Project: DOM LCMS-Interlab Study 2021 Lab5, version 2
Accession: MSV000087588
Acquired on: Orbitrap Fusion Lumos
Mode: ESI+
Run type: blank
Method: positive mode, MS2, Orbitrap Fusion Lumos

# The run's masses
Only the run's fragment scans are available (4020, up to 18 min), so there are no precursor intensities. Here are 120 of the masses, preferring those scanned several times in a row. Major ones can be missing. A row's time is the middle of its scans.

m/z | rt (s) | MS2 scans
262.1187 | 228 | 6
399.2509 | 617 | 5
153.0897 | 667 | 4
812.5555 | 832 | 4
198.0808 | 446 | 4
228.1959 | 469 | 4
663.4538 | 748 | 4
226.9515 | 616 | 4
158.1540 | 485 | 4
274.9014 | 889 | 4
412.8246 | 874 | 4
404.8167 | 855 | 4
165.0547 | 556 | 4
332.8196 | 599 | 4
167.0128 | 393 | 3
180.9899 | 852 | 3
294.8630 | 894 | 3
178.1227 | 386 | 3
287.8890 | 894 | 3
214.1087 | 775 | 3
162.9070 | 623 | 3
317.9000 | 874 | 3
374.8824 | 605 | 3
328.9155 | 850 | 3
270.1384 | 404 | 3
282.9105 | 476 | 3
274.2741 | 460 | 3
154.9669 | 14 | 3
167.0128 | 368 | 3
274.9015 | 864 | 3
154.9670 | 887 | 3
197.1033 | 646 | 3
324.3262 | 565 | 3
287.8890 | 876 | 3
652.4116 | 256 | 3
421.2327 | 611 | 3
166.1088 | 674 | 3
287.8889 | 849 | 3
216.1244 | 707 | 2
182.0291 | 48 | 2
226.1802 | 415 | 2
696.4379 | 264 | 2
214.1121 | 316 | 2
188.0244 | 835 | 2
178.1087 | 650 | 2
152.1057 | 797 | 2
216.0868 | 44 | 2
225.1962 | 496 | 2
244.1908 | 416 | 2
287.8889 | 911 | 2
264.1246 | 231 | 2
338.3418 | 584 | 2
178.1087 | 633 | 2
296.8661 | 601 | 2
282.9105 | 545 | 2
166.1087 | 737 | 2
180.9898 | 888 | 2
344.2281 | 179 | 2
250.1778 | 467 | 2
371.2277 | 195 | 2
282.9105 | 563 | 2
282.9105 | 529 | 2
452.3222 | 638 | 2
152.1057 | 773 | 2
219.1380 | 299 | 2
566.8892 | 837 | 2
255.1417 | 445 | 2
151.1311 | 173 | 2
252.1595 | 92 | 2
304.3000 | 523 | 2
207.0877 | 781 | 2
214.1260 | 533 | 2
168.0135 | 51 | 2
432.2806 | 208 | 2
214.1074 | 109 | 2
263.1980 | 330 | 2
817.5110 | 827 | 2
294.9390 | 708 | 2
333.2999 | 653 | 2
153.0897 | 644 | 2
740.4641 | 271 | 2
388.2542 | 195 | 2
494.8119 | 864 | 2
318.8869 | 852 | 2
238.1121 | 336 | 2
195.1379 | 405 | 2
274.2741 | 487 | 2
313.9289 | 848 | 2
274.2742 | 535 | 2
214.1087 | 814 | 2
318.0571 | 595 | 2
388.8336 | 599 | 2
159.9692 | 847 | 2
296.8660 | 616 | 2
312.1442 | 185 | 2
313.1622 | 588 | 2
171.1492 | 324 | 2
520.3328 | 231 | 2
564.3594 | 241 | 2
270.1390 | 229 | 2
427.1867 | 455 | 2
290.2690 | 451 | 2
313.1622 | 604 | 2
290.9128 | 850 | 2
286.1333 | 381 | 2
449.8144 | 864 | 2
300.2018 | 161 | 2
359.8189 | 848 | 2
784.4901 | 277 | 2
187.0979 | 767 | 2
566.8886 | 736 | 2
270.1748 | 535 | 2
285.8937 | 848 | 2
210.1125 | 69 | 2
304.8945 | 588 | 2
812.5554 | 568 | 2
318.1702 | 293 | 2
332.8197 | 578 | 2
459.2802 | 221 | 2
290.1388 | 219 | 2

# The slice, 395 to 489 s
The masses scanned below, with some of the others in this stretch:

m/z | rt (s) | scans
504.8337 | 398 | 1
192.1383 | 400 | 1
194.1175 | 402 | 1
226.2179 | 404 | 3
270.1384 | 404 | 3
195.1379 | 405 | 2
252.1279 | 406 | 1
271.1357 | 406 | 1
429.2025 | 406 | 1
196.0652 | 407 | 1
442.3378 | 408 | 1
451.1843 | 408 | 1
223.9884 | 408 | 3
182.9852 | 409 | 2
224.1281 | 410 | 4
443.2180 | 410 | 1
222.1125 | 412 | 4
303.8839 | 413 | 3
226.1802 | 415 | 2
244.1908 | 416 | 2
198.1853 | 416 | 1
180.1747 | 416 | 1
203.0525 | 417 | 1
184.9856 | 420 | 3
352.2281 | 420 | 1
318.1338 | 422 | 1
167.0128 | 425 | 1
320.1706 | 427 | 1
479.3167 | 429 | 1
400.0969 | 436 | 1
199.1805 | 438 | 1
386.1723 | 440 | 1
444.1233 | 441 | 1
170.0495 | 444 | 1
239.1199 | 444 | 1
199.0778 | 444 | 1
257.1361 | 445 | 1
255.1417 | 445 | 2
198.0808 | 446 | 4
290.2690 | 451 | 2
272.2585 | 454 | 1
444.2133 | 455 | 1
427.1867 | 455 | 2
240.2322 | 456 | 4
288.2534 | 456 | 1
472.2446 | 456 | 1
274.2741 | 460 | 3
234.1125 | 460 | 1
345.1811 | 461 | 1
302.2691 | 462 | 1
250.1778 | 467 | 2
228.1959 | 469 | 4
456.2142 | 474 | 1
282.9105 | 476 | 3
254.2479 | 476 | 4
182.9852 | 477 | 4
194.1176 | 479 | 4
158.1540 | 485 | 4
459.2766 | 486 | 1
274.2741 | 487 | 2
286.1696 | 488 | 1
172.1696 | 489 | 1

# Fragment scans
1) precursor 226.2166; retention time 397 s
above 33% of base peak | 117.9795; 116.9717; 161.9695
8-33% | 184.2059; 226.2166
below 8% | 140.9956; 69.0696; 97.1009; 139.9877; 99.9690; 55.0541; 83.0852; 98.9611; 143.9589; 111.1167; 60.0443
Tentative composition C14H28NO+. The call may need more than this one scan. Some main peaks are unassigned, so the spectrum may be mixed.

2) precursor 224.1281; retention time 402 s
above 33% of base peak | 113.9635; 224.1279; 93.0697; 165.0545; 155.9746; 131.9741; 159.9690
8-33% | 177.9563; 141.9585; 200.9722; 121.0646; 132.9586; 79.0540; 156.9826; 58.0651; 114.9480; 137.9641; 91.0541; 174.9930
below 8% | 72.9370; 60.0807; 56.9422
Tentative composition C12H18NO3+. Some main peaks are unassigned, so the spectrum may be mixed.

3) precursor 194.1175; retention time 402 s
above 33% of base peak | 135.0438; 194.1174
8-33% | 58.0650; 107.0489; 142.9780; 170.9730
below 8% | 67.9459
Ion C11H16NO2+, likely [M]+ of C11H16NO2; structure open. Confidence 0.86.
Candidates for C11H16NO2 [M]+, with the chance of each:
(4-carboxyphenyl)methyl-trimethylazanium, C[N+](C)(C)Cc1ccc(C(=O)O)cc1, p=0.57
(3-carboxyphenyl)methyl-trimethylazanium, C[N+](C)(C)Cc1cccc(C(=O)O)c1, p=0.06
not listed, p=0.37
Peaks:
194.1174 C11H16NO2+ precursor
135.0438 C8H7O2+ (loss of C3H9N)
107.0489 C7H7O+ (loss of C4H9NO)
58.0650 C3H8N+ (loss of C8H8O2)

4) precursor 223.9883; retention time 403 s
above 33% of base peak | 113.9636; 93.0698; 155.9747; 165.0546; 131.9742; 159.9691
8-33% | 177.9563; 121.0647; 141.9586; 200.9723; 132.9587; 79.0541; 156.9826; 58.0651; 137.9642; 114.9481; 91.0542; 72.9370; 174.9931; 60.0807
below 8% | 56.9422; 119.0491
Likely inorganic or metal-containing ion. Confidence 0.80.

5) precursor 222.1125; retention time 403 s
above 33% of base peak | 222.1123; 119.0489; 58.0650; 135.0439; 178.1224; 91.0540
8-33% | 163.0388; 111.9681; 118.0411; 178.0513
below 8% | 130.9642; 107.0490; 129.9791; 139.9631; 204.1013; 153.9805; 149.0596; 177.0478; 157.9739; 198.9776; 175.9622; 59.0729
Composition C12H16NO3+; not identified further. Confidence 1.00.
Peaks:
222.1123 C12H16NO3+ precursor
204.1013 C12H14NO2+ (loss of H2O)
178.1224 C11H16NO+ (loss of CO2)
163.0388 C9H7O3+ (loss of C3H9N)
149.0596 C9H9O2+ (loss of C3H7NO)
135.0439 C8H7O2+ (loss of C4H9NO)
119.0489 C8H7O+ (loss of C4H9NO2)
118.0411 C8H6O+•
107.0490 C7H7O+ (loss of C5H9NO2)
91.0540 C7H7+ (loss of C5H9NO3)
58.0650 C3H8N+ (loss of C9H8O3)

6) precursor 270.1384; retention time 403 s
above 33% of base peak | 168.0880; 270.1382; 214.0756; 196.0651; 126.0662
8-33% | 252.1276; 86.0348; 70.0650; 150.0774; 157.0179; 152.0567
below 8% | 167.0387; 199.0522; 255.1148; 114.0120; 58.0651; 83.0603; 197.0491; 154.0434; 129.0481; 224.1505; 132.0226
Ion C11H20N5OS+, likely [M+H]+ of C11H19N5OS; structure open. Confidence 0.98. Class: Triazines.
Candidates for C11H19N5OS [M+H]+, with the chance of each:
CS(=O)c1nc(NC2CC2)nc(NC(C)(C)C)n1, p=0.49
not listed, p=0.51
Peaks:
270.1382 C11H20N5OS+ precursor
252.1276 C11H18N5S+ (loss of H2O)
224.1505 C10H18N5O+ (loss of CH2S)
214.0756 C7H12N5OS+ (loss of C4H8)
197.0491 C7H9N4OS+ (loss of C4H11N)
196.0651 C7H10N5S+ (loss of C4H10O)
168.0880 C6H10N5O+ (loss of C5H10S)
167.0387 C6H7N4S+ (loss of C5H13NO)
157.0179 C4H5N4OS+ (loss of C7H15N)
154.0434 C6H8N3S+ (loss of C5H12N2O)
152.0567 C5H6N5O+ (loss of C6H14S)
150.0774 C6H8N5+ (loss of C5H12OS)
132.0226 C3H6N3OS+ (loss of C8H14N2)
129.0481 C5H9N2S+ (loss of C6H11N3O)
126.0662 C5H8N3O+ (loss of C6H12N2S)
114.0120 C3H4N3S+ (loss of C8H16N2O)
83.0603 C4H7N2+ (loss of C7H13N3OS)
70.0650 C4H8N+
58.0651 C3H8N+

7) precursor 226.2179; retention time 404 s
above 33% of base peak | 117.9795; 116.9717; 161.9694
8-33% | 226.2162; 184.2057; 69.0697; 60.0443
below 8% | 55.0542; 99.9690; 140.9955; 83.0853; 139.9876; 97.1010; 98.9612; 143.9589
Mass differences fit C2H2O to 184.2057. Low-mass fragments fit 97.1010 C7H13+, 83.0853 C6H11+, 69.0697 C5H9+, 60.0443 C2H6NO+, 55.0542 C4H7+.

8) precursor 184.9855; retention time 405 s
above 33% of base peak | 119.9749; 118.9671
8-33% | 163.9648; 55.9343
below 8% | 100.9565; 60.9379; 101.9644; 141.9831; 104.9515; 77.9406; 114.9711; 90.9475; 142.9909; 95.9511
Likely inorganic or metal-containing ion. Confidence 0.80.

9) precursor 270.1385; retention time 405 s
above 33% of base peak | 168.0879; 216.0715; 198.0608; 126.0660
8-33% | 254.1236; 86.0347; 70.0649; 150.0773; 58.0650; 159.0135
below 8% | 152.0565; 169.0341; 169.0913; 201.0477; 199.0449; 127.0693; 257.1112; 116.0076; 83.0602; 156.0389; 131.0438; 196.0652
Ion C11H20N5OS+, likely [M+H]+ of C11H19N5OS; structure open. This scan alone may not settle the call. Confidence 0.72.
Candidates for C11H19N5OS [M+H]+, with the chance of each:
CS(=O)c1nc(NC2CC2)nc(NC(C)(C)C)n1, p=0.22
not listed, p=0.78
Peaks:
196.0652 C7H10N5S+ (loss of C4H10O)
168.0879 C6H10N5O+ (loss of C5H10S)
152.0565 C5H6N5O+ (loss of C6H14S)
150.0773 C6H8N5+ (loss of C5H12OS)
126.0660 C5H8N3O+ (loss of C6H12N2S)
83.0602 C4H7N2+ (loss of C7H13N3OS)
70.0649 C4H8N+
58.0650 C3H8N+

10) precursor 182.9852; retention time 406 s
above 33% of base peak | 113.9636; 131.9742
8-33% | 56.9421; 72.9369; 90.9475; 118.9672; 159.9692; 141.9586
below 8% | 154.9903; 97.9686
Likely inorganic or metal-containing ion. Confidence 0.80.

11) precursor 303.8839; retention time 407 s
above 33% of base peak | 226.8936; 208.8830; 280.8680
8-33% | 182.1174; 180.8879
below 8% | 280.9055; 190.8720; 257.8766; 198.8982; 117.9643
Likely inorganic or metal-containing ion. Confidence 0.80.

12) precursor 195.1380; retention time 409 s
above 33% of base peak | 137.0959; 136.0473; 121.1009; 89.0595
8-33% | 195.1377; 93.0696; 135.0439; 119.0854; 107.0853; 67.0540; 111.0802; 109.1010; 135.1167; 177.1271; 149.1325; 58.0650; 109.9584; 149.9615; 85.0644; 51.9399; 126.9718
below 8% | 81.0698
Composition C12H19O2+; not identified further. Confidence 1.00.
Peaks:
195.1377 C12H19O2+ precursor
177.1271 C12H17O+ (loss of H2O)
149.1325 C11H17+ (loss of CH2O2)
137.0959 C9H13O+ (loss of C3H6O)
135.1167 C10H15+ (loss of C2H4O2)
121.1009 C9H13+ (loss of C3H6O2)
119.0854 C9H11+ (loss of C3H8O2)
111.0802 C7H11O+ (loss of C5H8O)
109.1010 C8H13+ (loss of C4H6O2)
107.0853 C8H11+ (loss of C4H8O2)
93.0696 C7H9+ (loss of C5H10O2)
85.0644 C5H9O+ (loss of C7H10O)
81.0698 C6H9+ (loss of C6H10O2)
67.0540 C5H7+ (loss of C7H12O2)

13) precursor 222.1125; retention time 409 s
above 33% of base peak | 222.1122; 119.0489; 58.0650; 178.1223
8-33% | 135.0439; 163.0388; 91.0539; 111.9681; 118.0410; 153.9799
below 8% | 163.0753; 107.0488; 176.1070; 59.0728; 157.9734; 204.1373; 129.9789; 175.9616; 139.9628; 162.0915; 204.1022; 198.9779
Composition C12H16NO3+; not identified further. Confidence 1.00.
Peaks:
222.1122 C12H16NO3+ precursor
204.1022 C12H14NO2+ (loss of H2O)
178.1223 C11H16NO+ (loss of CO2)
176.1070 C11H14NO+ (loss of CH2O2)
163.0753 C10H11O2+ (loss of C2H5NO)
163.0388 C9H7O3+ (loss of C3H9N)
162.0915 C10H12NO+ (loss of C2H4O2)
135.0439 C8H7O2+ (loss of C4H9NO)
119.0489 C8H7O+ (loss of C4H9NO2)
118.0410 C8H6O+•
107.0488 C7H7O+ (loss of C5H9NO2)
91.0539 C7H7+ (loss of C5H9NO3)
58.0650 C3H8N+ (loss of C9H8O3)

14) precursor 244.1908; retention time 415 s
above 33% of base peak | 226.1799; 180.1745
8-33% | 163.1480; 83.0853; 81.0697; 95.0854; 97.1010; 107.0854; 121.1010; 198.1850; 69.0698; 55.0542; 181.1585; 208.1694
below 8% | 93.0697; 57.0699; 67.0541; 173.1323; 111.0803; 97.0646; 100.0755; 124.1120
Ion C13H26NO3+, likely [M+H]+ of C13H25NO3; structure open. Confidence 0.98. Class: Fatty Acyls.
Candidates for C13H25NO3 [M+H]+, with the chance of each:
13-amino-13-oxotridecanoic acid, NC(=O)CCCCCCCCCCCC(=O)O (in silico), p=0.21
not listed, p=0.79
Peaks:
226.1799 C13H24NO2+ (loss of H2O)
208.1694 C13H22NO+ (loss of 2 H2O)
198.1850 C12H24NO+ (loss of CH2O2)
181.1585 C12H21O+ (loss of CH5NO2)
180.1745 C12H22N+ (loss of CH2O2 + H2O)
173.1323 C13H17+
163.1480 C12H19+
124.1120 C8H14N+ (loss of C5H12O3)
121.1010 C9H13+
111.0803 C7H11O+ (loss of C6H15NO2)
107.0854 C8H11+
100.0755 C5H10NO+ (loss of C8H16O2)
97.1010 C7H13+ (loss of C6H13NO3)
97.0646 C6H9O+ (loss of C7H17NO2)
95.0854 C7H11+ (loss of C6H15NO3)
93.0697 C7H9+
83.0853 C6H11+ (loss of C7H15NO3)
81.0697 C6H9+ (loss of C7H17NO3)
69.0698 C5H9+ (loss of C8H17NO3)
67.0541 C5H7+ (loss of C8H19NO3)
57.0699 C4H9+ (loss of C9H17NO3)
55.0542 C4H7+ (loss of C9H19NO3)

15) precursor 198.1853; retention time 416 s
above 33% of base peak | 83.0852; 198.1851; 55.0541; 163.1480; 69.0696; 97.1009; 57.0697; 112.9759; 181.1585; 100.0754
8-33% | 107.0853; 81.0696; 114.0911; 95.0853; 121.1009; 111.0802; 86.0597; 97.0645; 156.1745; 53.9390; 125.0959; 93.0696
Composition C12H24NO+; not identified further. Confidence 1.00. Class: Fatty Acyls.
Peaks:
198.1851 C12H24NO+ precursor
181.1585 C12H21O+ (loss of NH3)
163.1480 C12H19+ (loss of H2O + NH3)
156.1745 C10H22N+ (loss of C2H2O)
125.0959 C8H13O+ (loss of C4H11N)
121.1009 C9H13+
114.0911 C6H12NO+ (loss of C6H12)
111.0802 C7H11O+ (loss of C5H13N)
107.0853 C8H11+
100.0754 C5H10NO+ (loss of C7H14)
97.1009 C7H13+ (loss of C5H11NO)
97.0645 C6H9O+ (loss of C6H15N)
95.0853 C7H11+ (loss of C5H13NO)
93.0696 C7H9+
86.0597 C4H8NO+ (loss of C8H16)
83.0852 C6H11+ (loss of C6H13NO)
81.0696 C6H9+ (loss of C6H15NO)
69.0696 C5H9+ (loss of C7H15NO)
57.0697 C4H9+ (loss of C8H15NO)
55.0541 C4H7+ (loss of C8H17NO)

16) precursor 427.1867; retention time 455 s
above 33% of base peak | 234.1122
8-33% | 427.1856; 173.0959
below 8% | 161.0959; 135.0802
Tentative composition C23H27N2O6+. Confidence 0.83.
Peaks:
427.1856 C23H27N2O6+ precursor
234.1122 C13H16NO3+ (loss of C10H11NO3)
173.0959 C12H13O+
161.0959 C11H13O+

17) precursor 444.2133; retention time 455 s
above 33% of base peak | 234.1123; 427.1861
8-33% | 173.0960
Composition C23H30N3O6+; not identified further. Confidence 1.00. Class: Benzene and substituted derivatives.
Peaks:
427.1861 C23H27N2O6+ (loss of NH3)
234.1123 C13H16NO3+
173.0960 C12H13O+

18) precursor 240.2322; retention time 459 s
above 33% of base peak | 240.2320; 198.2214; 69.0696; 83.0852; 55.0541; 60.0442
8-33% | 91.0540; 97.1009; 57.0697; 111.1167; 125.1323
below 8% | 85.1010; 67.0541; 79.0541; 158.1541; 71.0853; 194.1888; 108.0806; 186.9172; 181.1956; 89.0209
Composition C15H30NO+; not identified further. Confidence 1.00.
Peaks:
240.2320 C15H30NO+ precursor
198.2214 C13H28N+ (loss of C2H2O)
181.1956 C13H25+ (loss of C2H5NO)
158.1541 C9H20NO+ (loss of C6H10)
125.1323 C9H17+ (loss of C6H13NO)
111.1167 C8H15+ (loss of C7H15NO)
108.0806 C7H10N+
97.1009 C7H13+ (loss of C8H17NO)
91.0540 C7H7+
85.1010 C6H13+ (loss of C9H17NO)
83.0852 C6H11+ (loss of C9H19NO)
79.0541 C6H7+
71.0853 C5H11+ (loss of C10H19NO)
69.0696 C5H9+ (loss of C10H21NO)
67.0541 C5H7+ (loss of C10H23NO)
60.0442 C2H6NO+ (loss of C13H24)
57.0697 C4H9+ (loss of C11H21NO)
55.0541 C4H7+ (loss of C11H23NO)

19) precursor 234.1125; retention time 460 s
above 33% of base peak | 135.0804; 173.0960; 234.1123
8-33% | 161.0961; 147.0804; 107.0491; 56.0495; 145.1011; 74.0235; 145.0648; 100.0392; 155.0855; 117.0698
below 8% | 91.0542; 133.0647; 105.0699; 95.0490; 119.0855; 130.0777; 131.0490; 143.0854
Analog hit: Metaxalone | Cc1cc(C)cc(OCC2CNC(=O)O2)c1 | [M+H]+ | delta +12.0000 | +C. Ion C13H16NO3+, neutral C13H15NO3. Treat the relationship as a lead only.
Peaks:
234.1123 C13H16NO3+ precursor
173.0960 C12H13O+ (loss of CH3NO2)
161.0961 C11H13O+ (loss of C2H3NO2)
155.0855 C12H11+ (loss of CH5NO3)
147.0804 C10H11O+ (loss of C3H5NO2)
145.1011 C11H13+ (loss of C2H3NO3)
145.0648 C10H9O+ (loss of C3H7NO2)
143.0854 C11H11+ (loss of C2H5NO3)
135.0804 C9H11O+ (loss of C4H5NO2)
131.0490 C9H7O+ (loss of C4H9NO2)
119.0855 C9H11+ (loss of C4H5NO3)
117.0698 C9H9+ (loss of C4H7NO3)
107.0491 C7H7O+ (loss of C6H9NO2)
105.0699 C8H9+ (loss of C5H7NO3)
100.0392 C4H6NO2+ (loss of C9H10O)
95.0490 C6H7O+ (loss of C7H9NO2)
91.0542 C7H7+ (loss of C6H9NO3)
74.0235 C2H4NO2+ (loss of C11H12O)
56.0495 C3H6N+ (loss of C10H10O3)

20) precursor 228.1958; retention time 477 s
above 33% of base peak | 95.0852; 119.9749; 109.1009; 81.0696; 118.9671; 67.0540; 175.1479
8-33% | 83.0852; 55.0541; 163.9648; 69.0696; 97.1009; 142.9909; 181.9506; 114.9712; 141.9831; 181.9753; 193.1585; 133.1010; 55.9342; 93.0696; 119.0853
Composition C13H26NO2+; not identified further. Confidence 0.99.
Peaks:
193.1585 C13H21O+ (loss of H2O + NH3)
175.1479 C13H19+ (loss of 2 H2O + NH3)
133.1010 C10H13+
119.0853 C9H11+
109.1009 C8H13+ (loss of C5H13NO2)
97.1009 C7H13+ (loss of C6H13NO2)
95.0852 C7H11+ (loss of C6H15NO2)
93.0696 C7H9+
83.0852 C6H11+ (loss of C7H15NO2)
81.0696 C6H9+ (loss of C7H17NO2)
69.0696 C5H9+ (loss of C8H17NO2)
67.0540 C5H7+ (loss of C8H19NO2)
55.0541 C4H7+ (loss of C9H19NO2)

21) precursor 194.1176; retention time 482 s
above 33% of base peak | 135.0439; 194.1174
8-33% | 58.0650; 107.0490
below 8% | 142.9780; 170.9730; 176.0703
Ion C11H16NO2+, likely [M]+ of C11H16NO2; structure open. Confidence 0.88.
Candidates for C11H16NO2 [M]+, with the chance of each:
(4-carboxyphenyl)methyl-trimethylazanium, C[N+](C)(C)Cc1ccc(C(=O)O)cc1, p=0.57
(3-carboxyphenyl)methyl-trimethylazanium, C[N+](C)(C)Cc1cccc(C(=O)O)c1, p=0.06
not listed, p=0.37
Peaks:
194.1174 C11H16NO2+ precursor
135.0439 C8H7O2+ (loss of C3H9N)
107.0490 C7H7O+ (loss of C4H9NO)
58.0650 C3H8N+ (loss of C8H8O2)

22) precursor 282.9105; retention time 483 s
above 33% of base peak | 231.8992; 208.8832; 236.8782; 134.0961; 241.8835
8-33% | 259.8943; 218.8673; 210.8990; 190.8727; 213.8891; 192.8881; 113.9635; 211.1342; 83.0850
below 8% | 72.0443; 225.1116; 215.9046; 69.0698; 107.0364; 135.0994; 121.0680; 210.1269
Likely inorganic or metal-containing ion. Confidence 0.80.

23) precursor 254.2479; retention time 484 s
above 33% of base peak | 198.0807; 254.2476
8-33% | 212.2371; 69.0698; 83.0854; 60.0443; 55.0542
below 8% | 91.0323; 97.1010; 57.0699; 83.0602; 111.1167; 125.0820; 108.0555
Composition C16H32NO+; not identified further.

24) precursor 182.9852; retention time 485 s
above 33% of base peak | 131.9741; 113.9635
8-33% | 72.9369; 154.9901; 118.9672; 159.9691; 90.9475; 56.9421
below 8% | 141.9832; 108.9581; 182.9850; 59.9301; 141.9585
Likely inorganic or metal-containing ion. Confidence 0.80.

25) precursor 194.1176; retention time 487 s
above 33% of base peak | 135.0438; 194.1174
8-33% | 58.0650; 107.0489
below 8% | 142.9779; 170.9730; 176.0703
Ion C11H16NO2+, likely [M]+ of C11H16NO2; structure open. Confidence 0.87.
Candidates for C11H16NO2 [M]+, with the chance of each:
(4-carboxyphenyl)methyl-trimethylazanium, C[N+](C)(C)Cc1ccc(C(=O)O)cc1, p=0.57
(3-carboxyphenyl)methyl-trimethylazanium, C[N+](C)(C)Cc1cccc(C(=O)O)c1, p=0.06
not listed, p=0.37
Peaks:
194.1174 C11H16NO2+ precursor
135.0438 C8H7O2+ (loss of C3H9N)
107.0489 C7H7O+ (loss of C4H9NO)
58.0650 C3H8N+ (loss of C8H8O2)

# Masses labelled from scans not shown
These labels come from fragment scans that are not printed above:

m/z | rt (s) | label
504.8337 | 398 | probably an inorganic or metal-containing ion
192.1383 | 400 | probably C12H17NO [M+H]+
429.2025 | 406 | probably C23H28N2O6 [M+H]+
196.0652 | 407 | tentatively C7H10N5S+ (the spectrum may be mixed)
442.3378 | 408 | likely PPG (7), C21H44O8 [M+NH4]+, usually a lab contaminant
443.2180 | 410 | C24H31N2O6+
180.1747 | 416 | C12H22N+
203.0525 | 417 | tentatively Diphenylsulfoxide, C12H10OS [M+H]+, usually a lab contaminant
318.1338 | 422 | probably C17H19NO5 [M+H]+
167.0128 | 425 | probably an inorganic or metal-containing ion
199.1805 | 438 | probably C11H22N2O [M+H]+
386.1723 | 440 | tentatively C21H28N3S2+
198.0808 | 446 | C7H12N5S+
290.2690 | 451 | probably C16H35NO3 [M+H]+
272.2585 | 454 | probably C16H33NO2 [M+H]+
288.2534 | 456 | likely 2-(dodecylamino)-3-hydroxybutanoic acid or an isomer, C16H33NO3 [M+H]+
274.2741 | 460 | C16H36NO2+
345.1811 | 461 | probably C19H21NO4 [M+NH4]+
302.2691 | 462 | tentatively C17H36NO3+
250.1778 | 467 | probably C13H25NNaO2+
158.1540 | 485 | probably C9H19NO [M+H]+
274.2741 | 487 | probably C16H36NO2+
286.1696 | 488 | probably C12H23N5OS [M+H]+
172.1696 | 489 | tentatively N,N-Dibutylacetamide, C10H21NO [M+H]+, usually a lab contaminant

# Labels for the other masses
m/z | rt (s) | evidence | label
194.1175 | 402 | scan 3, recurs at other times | probably C11H16NO2 [M]+ (perhaps background, or a peak's tail)
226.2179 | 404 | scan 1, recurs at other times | tentatively C14H28NO+ (the spectrum may be mixed) (perhaps background, or a peak's tail)
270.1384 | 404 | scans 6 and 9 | probably C11H19N5OS [M+H]+
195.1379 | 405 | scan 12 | C12H19O2+
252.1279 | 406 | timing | probably [M+H-H2O]+ of the molecule that gives 270.1384 (C11H19N5OS)
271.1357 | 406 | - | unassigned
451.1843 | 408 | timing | probably [M+Na]+ of the molecule that gives 429.2025 (C23H28N2O6)
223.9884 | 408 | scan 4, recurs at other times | probably an inorganic or metal-containing ion (perhaps background, or a peak's tail)
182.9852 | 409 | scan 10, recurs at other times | probably an inorganic or metal-containing ion (perhaps background, or a peak's tail)
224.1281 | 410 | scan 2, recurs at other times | tentatively C12H18NO3+ (the spectrum may be mixed) (perhaps background, or a peak's tail)
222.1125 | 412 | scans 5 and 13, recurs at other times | C12H16NO3+ (perhaps background, or a peak's tail)
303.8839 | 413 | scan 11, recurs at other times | probably an inorganic or metal-containing ion (perhaps background, or a peak's tail)
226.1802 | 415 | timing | probably [M+H-H2O]+ of the molecule that gives 244.1908 (C13H25NO3)
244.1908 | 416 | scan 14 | probably C13H25NO3 [M+H]+
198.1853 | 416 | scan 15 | C12H24NO+
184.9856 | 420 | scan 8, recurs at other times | probably an inorganic or metal-containing ion (perhaps background, or a peak's tail)
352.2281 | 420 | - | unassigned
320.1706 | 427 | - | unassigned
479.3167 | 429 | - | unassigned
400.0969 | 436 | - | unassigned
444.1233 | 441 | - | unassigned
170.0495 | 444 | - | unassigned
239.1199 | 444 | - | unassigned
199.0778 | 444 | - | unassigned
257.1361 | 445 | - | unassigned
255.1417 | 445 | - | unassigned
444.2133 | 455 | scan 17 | C23H30N3O6+
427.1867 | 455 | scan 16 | tentatively C23H27N2O6+
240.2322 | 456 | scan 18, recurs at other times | C15H30NO+ (perhaps background, or a peak's tail)
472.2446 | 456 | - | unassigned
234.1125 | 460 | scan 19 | probably C13H15NO3 [M+H]+
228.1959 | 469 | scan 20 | C13H26NO2+
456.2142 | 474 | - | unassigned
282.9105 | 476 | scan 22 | probably an inorganic or metal-containing ion
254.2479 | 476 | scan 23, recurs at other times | probably C16H32NO+ (perhaps background, or a peak's tail)
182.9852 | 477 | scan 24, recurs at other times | probably an inorganic or metal-containing ion (perhaps background, or a peak's tail)
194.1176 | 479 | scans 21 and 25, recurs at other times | probably C11H16NO2 [M]+ (perhaps background, or a peak's tail)
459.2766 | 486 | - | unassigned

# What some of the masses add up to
- At 404 s, 2 masses probably come from one molecule, C11H19N5OS: 270.1384 [M+H]+ and 252.1279 [M+H-H2O]+.
- At 406 s, 2 masses probably come from one molecule, C23H28N2O6: 429.2025 [M+H]+ and 451.1843 [M+Na]+.
- At 416 s, 2 masses probably come from one molecule, C13H25NO3: 244.1908 [M+H]+ and 226.1802 [M+H-H2O]+.